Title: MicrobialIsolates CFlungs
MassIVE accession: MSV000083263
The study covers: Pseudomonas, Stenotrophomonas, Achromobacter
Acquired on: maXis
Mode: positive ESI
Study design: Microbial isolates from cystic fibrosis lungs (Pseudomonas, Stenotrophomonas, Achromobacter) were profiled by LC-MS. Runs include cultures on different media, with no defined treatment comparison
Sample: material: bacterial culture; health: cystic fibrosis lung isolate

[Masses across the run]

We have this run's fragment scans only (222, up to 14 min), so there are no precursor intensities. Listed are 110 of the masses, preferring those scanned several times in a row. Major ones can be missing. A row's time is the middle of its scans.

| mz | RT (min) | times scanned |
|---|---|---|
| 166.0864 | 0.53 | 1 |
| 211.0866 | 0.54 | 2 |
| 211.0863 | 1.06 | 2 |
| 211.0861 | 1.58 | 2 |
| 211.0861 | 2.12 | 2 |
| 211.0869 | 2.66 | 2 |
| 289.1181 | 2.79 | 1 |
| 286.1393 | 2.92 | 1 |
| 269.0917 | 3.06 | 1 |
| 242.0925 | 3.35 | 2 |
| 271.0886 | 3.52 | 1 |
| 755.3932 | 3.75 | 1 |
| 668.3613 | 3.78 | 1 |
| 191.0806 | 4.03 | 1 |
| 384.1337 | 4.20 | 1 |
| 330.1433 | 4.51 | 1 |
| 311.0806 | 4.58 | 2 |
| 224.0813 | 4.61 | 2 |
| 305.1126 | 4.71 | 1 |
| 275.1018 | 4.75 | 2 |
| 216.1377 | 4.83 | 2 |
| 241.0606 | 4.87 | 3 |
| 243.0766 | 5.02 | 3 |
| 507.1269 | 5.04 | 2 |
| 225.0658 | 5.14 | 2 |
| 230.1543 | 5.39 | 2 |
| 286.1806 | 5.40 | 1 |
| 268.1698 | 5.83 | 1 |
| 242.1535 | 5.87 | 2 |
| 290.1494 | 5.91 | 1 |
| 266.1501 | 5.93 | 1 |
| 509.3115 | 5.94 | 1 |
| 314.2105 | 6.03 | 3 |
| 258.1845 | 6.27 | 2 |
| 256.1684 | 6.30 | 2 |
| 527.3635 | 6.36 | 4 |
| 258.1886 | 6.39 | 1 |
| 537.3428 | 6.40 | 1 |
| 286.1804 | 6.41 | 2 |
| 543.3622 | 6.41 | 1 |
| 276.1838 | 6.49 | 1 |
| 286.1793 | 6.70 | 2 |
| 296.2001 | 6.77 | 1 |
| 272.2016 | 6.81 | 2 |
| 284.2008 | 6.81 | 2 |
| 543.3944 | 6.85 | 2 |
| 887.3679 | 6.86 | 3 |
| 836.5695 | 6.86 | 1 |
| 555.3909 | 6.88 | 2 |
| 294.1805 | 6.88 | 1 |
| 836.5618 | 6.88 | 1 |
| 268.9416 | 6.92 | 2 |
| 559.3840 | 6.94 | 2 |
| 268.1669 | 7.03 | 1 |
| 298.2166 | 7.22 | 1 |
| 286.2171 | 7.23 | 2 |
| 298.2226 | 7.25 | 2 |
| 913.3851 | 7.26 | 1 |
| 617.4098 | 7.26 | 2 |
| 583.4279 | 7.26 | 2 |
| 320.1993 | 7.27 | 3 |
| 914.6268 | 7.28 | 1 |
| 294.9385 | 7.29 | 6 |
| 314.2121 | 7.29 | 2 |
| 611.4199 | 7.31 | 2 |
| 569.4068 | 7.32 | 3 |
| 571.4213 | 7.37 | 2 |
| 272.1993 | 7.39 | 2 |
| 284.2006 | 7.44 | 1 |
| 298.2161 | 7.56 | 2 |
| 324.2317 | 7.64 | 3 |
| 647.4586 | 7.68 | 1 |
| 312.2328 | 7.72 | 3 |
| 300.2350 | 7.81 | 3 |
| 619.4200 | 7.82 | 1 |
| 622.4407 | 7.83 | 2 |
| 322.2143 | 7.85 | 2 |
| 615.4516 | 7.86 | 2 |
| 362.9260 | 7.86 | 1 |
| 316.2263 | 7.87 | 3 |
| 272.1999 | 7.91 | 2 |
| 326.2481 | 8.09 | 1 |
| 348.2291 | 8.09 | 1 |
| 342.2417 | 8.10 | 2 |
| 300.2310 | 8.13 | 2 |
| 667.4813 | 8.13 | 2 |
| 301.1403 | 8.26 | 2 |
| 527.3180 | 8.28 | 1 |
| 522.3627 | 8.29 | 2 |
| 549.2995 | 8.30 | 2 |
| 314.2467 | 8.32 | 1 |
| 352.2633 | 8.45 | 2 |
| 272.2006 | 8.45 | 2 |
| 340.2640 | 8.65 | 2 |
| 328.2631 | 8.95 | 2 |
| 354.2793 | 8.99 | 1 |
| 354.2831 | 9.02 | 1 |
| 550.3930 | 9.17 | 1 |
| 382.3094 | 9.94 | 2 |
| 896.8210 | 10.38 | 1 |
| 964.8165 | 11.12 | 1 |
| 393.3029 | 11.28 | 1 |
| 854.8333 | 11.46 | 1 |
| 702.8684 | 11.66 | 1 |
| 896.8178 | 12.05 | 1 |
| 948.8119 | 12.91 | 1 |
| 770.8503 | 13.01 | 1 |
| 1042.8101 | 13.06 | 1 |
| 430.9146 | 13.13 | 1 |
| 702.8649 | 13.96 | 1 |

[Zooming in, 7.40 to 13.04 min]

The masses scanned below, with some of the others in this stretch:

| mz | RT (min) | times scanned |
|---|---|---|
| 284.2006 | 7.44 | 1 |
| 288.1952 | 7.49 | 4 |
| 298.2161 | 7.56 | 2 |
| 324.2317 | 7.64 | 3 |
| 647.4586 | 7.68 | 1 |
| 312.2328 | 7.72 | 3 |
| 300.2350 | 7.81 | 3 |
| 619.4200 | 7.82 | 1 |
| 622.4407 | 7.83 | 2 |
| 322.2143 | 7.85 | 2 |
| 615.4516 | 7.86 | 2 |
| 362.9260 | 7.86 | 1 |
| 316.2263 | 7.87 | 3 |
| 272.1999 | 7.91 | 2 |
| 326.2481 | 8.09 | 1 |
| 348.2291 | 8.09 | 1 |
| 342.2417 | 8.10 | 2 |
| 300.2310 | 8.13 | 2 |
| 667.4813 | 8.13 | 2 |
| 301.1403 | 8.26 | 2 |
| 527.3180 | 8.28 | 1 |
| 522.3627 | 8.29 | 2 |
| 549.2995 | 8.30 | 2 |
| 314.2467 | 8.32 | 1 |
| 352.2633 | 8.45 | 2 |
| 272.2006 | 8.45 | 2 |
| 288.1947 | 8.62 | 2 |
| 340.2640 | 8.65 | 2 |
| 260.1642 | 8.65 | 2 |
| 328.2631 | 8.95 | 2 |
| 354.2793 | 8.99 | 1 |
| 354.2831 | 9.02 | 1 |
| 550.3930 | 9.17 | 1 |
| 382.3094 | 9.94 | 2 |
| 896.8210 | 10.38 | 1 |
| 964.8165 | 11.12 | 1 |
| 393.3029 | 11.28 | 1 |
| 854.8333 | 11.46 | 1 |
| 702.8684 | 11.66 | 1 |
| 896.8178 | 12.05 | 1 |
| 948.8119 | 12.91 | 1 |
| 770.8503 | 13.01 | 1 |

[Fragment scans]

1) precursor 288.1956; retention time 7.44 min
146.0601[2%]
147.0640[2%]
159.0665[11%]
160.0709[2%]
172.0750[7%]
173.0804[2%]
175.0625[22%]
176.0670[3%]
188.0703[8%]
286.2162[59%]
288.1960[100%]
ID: The ion is C18H26NO2+.

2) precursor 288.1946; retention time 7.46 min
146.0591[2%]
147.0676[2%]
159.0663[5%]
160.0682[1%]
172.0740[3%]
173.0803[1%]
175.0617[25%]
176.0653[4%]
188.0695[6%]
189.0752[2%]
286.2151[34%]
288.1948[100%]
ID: The ion is C18H26NO2+.

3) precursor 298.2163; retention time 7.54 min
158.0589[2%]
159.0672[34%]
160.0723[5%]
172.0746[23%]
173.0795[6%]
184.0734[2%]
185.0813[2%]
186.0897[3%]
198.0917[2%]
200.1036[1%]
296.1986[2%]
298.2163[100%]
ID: Tentatively CCCCCCCCC=CCc1cc(=O)c2ccccc2[nH]1 or a related isomer (C20H27NO, [M+H]+). (p = 0.53)

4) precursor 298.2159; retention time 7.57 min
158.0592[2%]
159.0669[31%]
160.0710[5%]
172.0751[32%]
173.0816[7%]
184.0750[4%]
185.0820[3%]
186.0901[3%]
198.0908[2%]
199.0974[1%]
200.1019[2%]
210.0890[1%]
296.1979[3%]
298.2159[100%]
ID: Tentatively CCCCCCCCC=CCc1cc(=O)c2ccccc2[nH]1 or a related isomer (C20H27NO, [M+H]+). (p = 0.53)

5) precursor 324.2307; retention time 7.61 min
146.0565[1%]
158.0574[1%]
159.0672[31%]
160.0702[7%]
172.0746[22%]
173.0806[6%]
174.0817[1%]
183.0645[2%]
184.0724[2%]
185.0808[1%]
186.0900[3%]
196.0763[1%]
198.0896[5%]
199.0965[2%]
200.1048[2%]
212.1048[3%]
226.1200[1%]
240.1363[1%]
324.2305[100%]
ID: Ion formula probably C22H30NO+. (p = 0.67)

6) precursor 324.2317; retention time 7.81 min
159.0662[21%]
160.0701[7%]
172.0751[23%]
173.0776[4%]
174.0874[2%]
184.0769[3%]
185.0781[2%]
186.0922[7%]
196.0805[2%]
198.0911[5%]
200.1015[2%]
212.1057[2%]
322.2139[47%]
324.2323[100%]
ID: The ion is C22H30NO+. (p = 0.92)

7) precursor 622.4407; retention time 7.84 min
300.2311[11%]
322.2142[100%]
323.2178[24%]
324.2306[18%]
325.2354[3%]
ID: Ranked ion formulas (unconfirmed): C32H65NO8P+, score 0.37. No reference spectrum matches.

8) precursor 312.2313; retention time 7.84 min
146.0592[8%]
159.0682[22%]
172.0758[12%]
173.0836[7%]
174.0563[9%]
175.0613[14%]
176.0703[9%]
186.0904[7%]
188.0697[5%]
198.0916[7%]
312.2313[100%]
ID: Ion formula probably C21H30NO+. (p = 0.53).
Chance of each structure for C21H29NO [M+H]+:
  0.15 2-(3'-(2'-hexylcyclopropyl)propyl)-4-hydroxyquinoline, CCCCCCC1CC1CCCc1cc(=O)c2ccccc2[nH]1
  0.06 CCCCCCC=CCCCCc1cc(=O)c2ccccc2[nH]1 (in silico)
  0.79 not listed

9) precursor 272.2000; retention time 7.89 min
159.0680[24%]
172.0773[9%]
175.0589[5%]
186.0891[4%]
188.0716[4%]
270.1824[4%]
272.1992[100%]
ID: Likely 2-Nonylquinolin-4(1h)-One, CCCCCCCCCc1cc(=O)c2ccccc2[nH]1 or a close isomer (C18H25NO, [M+H]+). (p = 0.78). Likely class: Quinolines and derivatives.
Chance of each structure for C18H25NO [M+H]+:
  0.31 2-Nonylquinolin-4(1h)-One, CCCCCCCCCc1cc(=O)c2ccccc2[nH]1
  0.04 3-methyl-2-octyl-1H-quinolin-4-one, CCCCCCCCc1[nH]c2ccccc2c(=O)c1C
  0.65 not listed

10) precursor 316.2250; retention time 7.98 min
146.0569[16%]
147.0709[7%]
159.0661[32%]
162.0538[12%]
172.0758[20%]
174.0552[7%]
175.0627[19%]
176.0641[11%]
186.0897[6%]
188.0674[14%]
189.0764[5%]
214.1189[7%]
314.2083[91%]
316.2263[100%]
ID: Likely formula C20H29NO2 ([M+H]+, ion C20H30NO2+).

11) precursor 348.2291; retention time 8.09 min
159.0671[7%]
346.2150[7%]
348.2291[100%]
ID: The ion is C22H31NNaO+. This ion alone may not settle the call.

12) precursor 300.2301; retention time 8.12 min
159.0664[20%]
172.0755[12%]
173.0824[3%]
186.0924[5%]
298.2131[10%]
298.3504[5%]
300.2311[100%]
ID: Tentatively 2-Undecyl-4(1H)-quinolinone, CCCCCCCCCCCc1cc(=O)c2ccccc2[nH]1 or a related isomer (C20H29NO, [M+H]+). (p = 0.65)

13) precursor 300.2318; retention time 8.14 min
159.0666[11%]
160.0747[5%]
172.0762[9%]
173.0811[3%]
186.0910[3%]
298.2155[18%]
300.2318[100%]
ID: The ion is C20H30NO+. (p = 1.00)

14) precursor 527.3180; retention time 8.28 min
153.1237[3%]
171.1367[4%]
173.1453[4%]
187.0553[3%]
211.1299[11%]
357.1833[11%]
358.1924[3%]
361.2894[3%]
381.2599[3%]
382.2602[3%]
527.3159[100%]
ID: Losses from the precursor: C6H10O4 to 381.2599. The ion is C26H48NaO9+. (p = 1.00)

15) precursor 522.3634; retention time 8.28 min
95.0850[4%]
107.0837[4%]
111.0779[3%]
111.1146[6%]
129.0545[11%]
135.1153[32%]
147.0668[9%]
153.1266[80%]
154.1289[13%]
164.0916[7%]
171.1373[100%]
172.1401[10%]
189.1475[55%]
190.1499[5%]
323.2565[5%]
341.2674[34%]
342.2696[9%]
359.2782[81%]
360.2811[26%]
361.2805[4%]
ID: Likely formula C26H48O9 ([M+NH4]+, ion C26H52NO9+). (p = 1.00)

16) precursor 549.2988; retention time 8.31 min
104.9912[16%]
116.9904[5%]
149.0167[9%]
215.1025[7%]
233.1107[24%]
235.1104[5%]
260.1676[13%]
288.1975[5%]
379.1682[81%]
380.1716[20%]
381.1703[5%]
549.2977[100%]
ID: Elutes with scan 15, and together they fit one molecule, C26H48O9, as [M+NH4]+ there and [M+2Na-H]+ here. From this scan alone: Ranked ion formulas (unconfirmed): C29H45N2O6S+, score 0.17. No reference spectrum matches.

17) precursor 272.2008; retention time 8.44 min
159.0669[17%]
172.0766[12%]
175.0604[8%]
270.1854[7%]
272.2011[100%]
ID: [M+H]+ of C18H25NO; best candidate, uncertain: 2-Nonylquinolin-4(1h)-One, CCCCCCCCCc1cc(=O)c2ccccc2[nH]1. (p = 0.52).
Chance of each structure for C18H25NO [M+H]+:
  0.52 2-Nonylquinolin-4(1h)-One, CCCCCCCCCc1cc(=O)c2ccccc2[nH]1
  0.48 not listed

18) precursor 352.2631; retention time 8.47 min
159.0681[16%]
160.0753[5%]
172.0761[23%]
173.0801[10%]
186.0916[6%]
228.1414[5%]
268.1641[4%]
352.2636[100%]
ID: Tentatively 2-pentadeca-6,9-dienyl-1H-quinolin-4-one, CCCCCC=CCC=CCCCCCc1cc(=O)c2ccccc2[nH]1 or a related isomer (C24H33NO, [M+H]+). (p = 0.55)

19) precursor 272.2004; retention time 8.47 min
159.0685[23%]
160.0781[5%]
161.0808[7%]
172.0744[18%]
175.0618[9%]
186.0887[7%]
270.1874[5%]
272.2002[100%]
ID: Likely calcium adduct ion: CaC14H32O2+. (p = 0.66)

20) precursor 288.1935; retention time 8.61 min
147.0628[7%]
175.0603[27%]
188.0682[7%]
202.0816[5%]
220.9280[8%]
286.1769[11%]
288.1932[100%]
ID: The ion is C18H26NO2+. A better scan would help confirm this.

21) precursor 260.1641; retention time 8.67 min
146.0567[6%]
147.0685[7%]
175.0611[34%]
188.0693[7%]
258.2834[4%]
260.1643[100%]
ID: [M+H]+ of C16H21NO2; best candidate, uncertain: 2-heptyl-3-hydroxy-4(1H)-Quinolone, CCCCCCCc1nc2ccccc2c(O)c1O. (p = 0.63).
Chance of each structure for C16H21NO2 [M+H]+:
  0.63 2-heptyl-3-hydroxy-4(1H)-Quinolone, CCCCCCCc1nc2ccccc2c(O)c1O
  0.05 2-heptan-2-yl-3-hydroxy-1H-quinolin-4-one, CCCCCC(C)c1[nH]c2ccccc2c(=O)c1O
  0.32 not listed

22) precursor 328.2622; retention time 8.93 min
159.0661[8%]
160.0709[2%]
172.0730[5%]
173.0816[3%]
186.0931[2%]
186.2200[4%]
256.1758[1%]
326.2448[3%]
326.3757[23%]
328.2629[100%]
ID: The ion is C22H34NO+.

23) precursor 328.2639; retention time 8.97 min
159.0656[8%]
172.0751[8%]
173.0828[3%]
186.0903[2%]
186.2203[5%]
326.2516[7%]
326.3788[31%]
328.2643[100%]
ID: The ion is C22H34NO+.

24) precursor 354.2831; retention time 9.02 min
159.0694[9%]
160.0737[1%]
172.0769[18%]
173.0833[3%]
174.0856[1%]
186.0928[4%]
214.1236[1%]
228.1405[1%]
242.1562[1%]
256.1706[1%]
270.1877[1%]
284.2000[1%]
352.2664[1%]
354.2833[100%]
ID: Ranked ion formulas (unconfirmed): C21H40NOS+, score 0.14. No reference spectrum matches.

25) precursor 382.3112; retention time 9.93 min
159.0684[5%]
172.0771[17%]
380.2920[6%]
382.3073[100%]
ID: Likely formula C26H39NO ([M+H]+, ion C26H40NO+). A better scan would help confirm this. (p = 0.93).
Chance of each structure for C26H39NO [M+H]+:
  0.11 CCCCCCC=CCCCCCCCCCc1cc(=O)c2ccccc2[nH]1 (in silico)
  0.89 not listed

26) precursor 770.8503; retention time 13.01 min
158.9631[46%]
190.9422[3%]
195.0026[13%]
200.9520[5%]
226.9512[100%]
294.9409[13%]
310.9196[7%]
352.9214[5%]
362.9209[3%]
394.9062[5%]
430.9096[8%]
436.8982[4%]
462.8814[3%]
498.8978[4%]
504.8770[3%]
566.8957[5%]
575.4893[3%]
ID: Likely salt cluster ion. (p = 0.90)

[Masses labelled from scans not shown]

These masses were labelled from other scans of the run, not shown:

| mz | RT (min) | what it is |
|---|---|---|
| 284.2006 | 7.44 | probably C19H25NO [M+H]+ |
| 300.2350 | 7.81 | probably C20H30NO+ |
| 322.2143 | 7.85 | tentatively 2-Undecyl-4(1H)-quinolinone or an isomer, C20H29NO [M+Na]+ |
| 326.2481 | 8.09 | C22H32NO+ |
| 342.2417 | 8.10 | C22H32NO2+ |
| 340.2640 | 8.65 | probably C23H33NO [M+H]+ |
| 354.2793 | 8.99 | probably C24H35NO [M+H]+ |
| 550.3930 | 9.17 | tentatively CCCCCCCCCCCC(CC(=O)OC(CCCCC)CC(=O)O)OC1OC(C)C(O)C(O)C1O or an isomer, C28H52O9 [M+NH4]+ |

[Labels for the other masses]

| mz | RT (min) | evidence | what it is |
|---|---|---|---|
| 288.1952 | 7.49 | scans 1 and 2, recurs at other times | probably C18H26NO2+ (perhaps background, or a peak's tail) |
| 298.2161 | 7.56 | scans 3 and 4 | tentatively CCCCCCCCC=CCc1cc(=O)c2ccccc2[nH]1 or an isomer, C20H27NO [M+H]+ |
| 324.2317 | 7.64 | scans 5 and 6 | tentatively C22H30NO+ |
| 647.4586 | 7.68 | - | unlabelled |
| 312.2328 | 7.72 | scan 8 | tentatively C21H30NO+ |
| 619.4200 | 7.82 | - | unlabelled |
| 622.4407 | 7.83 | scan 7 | unlabelled |
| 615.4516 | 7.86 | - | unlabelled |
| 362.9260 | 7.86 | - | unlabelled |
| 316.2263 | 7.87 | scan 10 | probably C20H29NO2 [M+H]+ |
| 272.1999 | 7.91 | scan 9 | likely 2-Nonylquinolin-4(1h)-One or an isomer, C18H25NO [M+H]+ |
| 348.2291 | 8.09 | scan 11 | probably C22H31NNaO+ |
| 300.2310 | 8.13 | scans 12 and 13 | tentatively 2-Undecyl-4(1H)-quinolinone or an isomer, C20H29NO [M+H]+ |
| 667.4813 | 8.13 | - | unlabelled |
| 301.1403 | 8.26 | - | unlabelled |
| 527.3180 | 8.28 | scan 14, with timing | probably [M+Na]+ of the molecule that gives 522.3627 (C26H48O9) |
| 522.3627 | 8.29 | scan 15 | probably C26H48O9 [M+NH4]+ |
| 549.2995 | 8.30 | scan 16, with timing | probably [M+2Na-H]+ of the molecule that gives 522.3627 (C26H48O9) |
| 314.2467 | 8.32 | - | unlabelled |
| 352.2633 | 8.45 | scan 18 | tentatively 2-pentadeca-6,9-dienyl-1H-quinolin-4-one or an isomer, C24H33NO [M+H]+ |
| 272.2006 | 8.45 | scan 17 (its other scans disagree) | tentatively 2-Nonylquinolin-4(1h)-One, C18H25NO [M+H]+ |
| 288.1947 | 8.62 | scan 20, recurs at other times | probably C18H26NO2+ (perhaps background, or a peak's tail) |
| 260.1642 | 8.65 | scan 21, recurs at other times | tentatively 2-heptyl-3-hydroxy-4(1H)-Quinolone, C16H21NO2 [M+H]+ (perhaps background, or a peak's tail) |
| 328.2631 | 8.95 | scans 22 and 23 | probably C22H34NO+ |
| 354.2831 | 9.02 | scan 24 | unlabelled |
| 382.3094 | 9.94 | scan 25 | probably C26H39NO [M+H]+ |
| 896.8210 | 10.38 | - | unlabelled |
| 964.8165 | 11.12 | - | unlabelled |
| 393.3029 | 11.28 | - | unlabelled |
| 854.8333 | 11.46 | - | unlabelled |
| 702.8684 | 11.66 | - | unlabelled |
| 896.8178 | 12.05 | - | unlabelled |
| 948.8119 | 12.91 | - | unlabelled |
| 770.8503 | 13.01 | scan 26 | probably a salt cluster ion |

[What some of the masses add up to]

- At 8.29 min, 3 masses probably come from one molecule, C26H48O9: 522.3627 [M+NH4]+, 527.3180 [M+Na]+ and 549.2995 [M+2Na-H]+.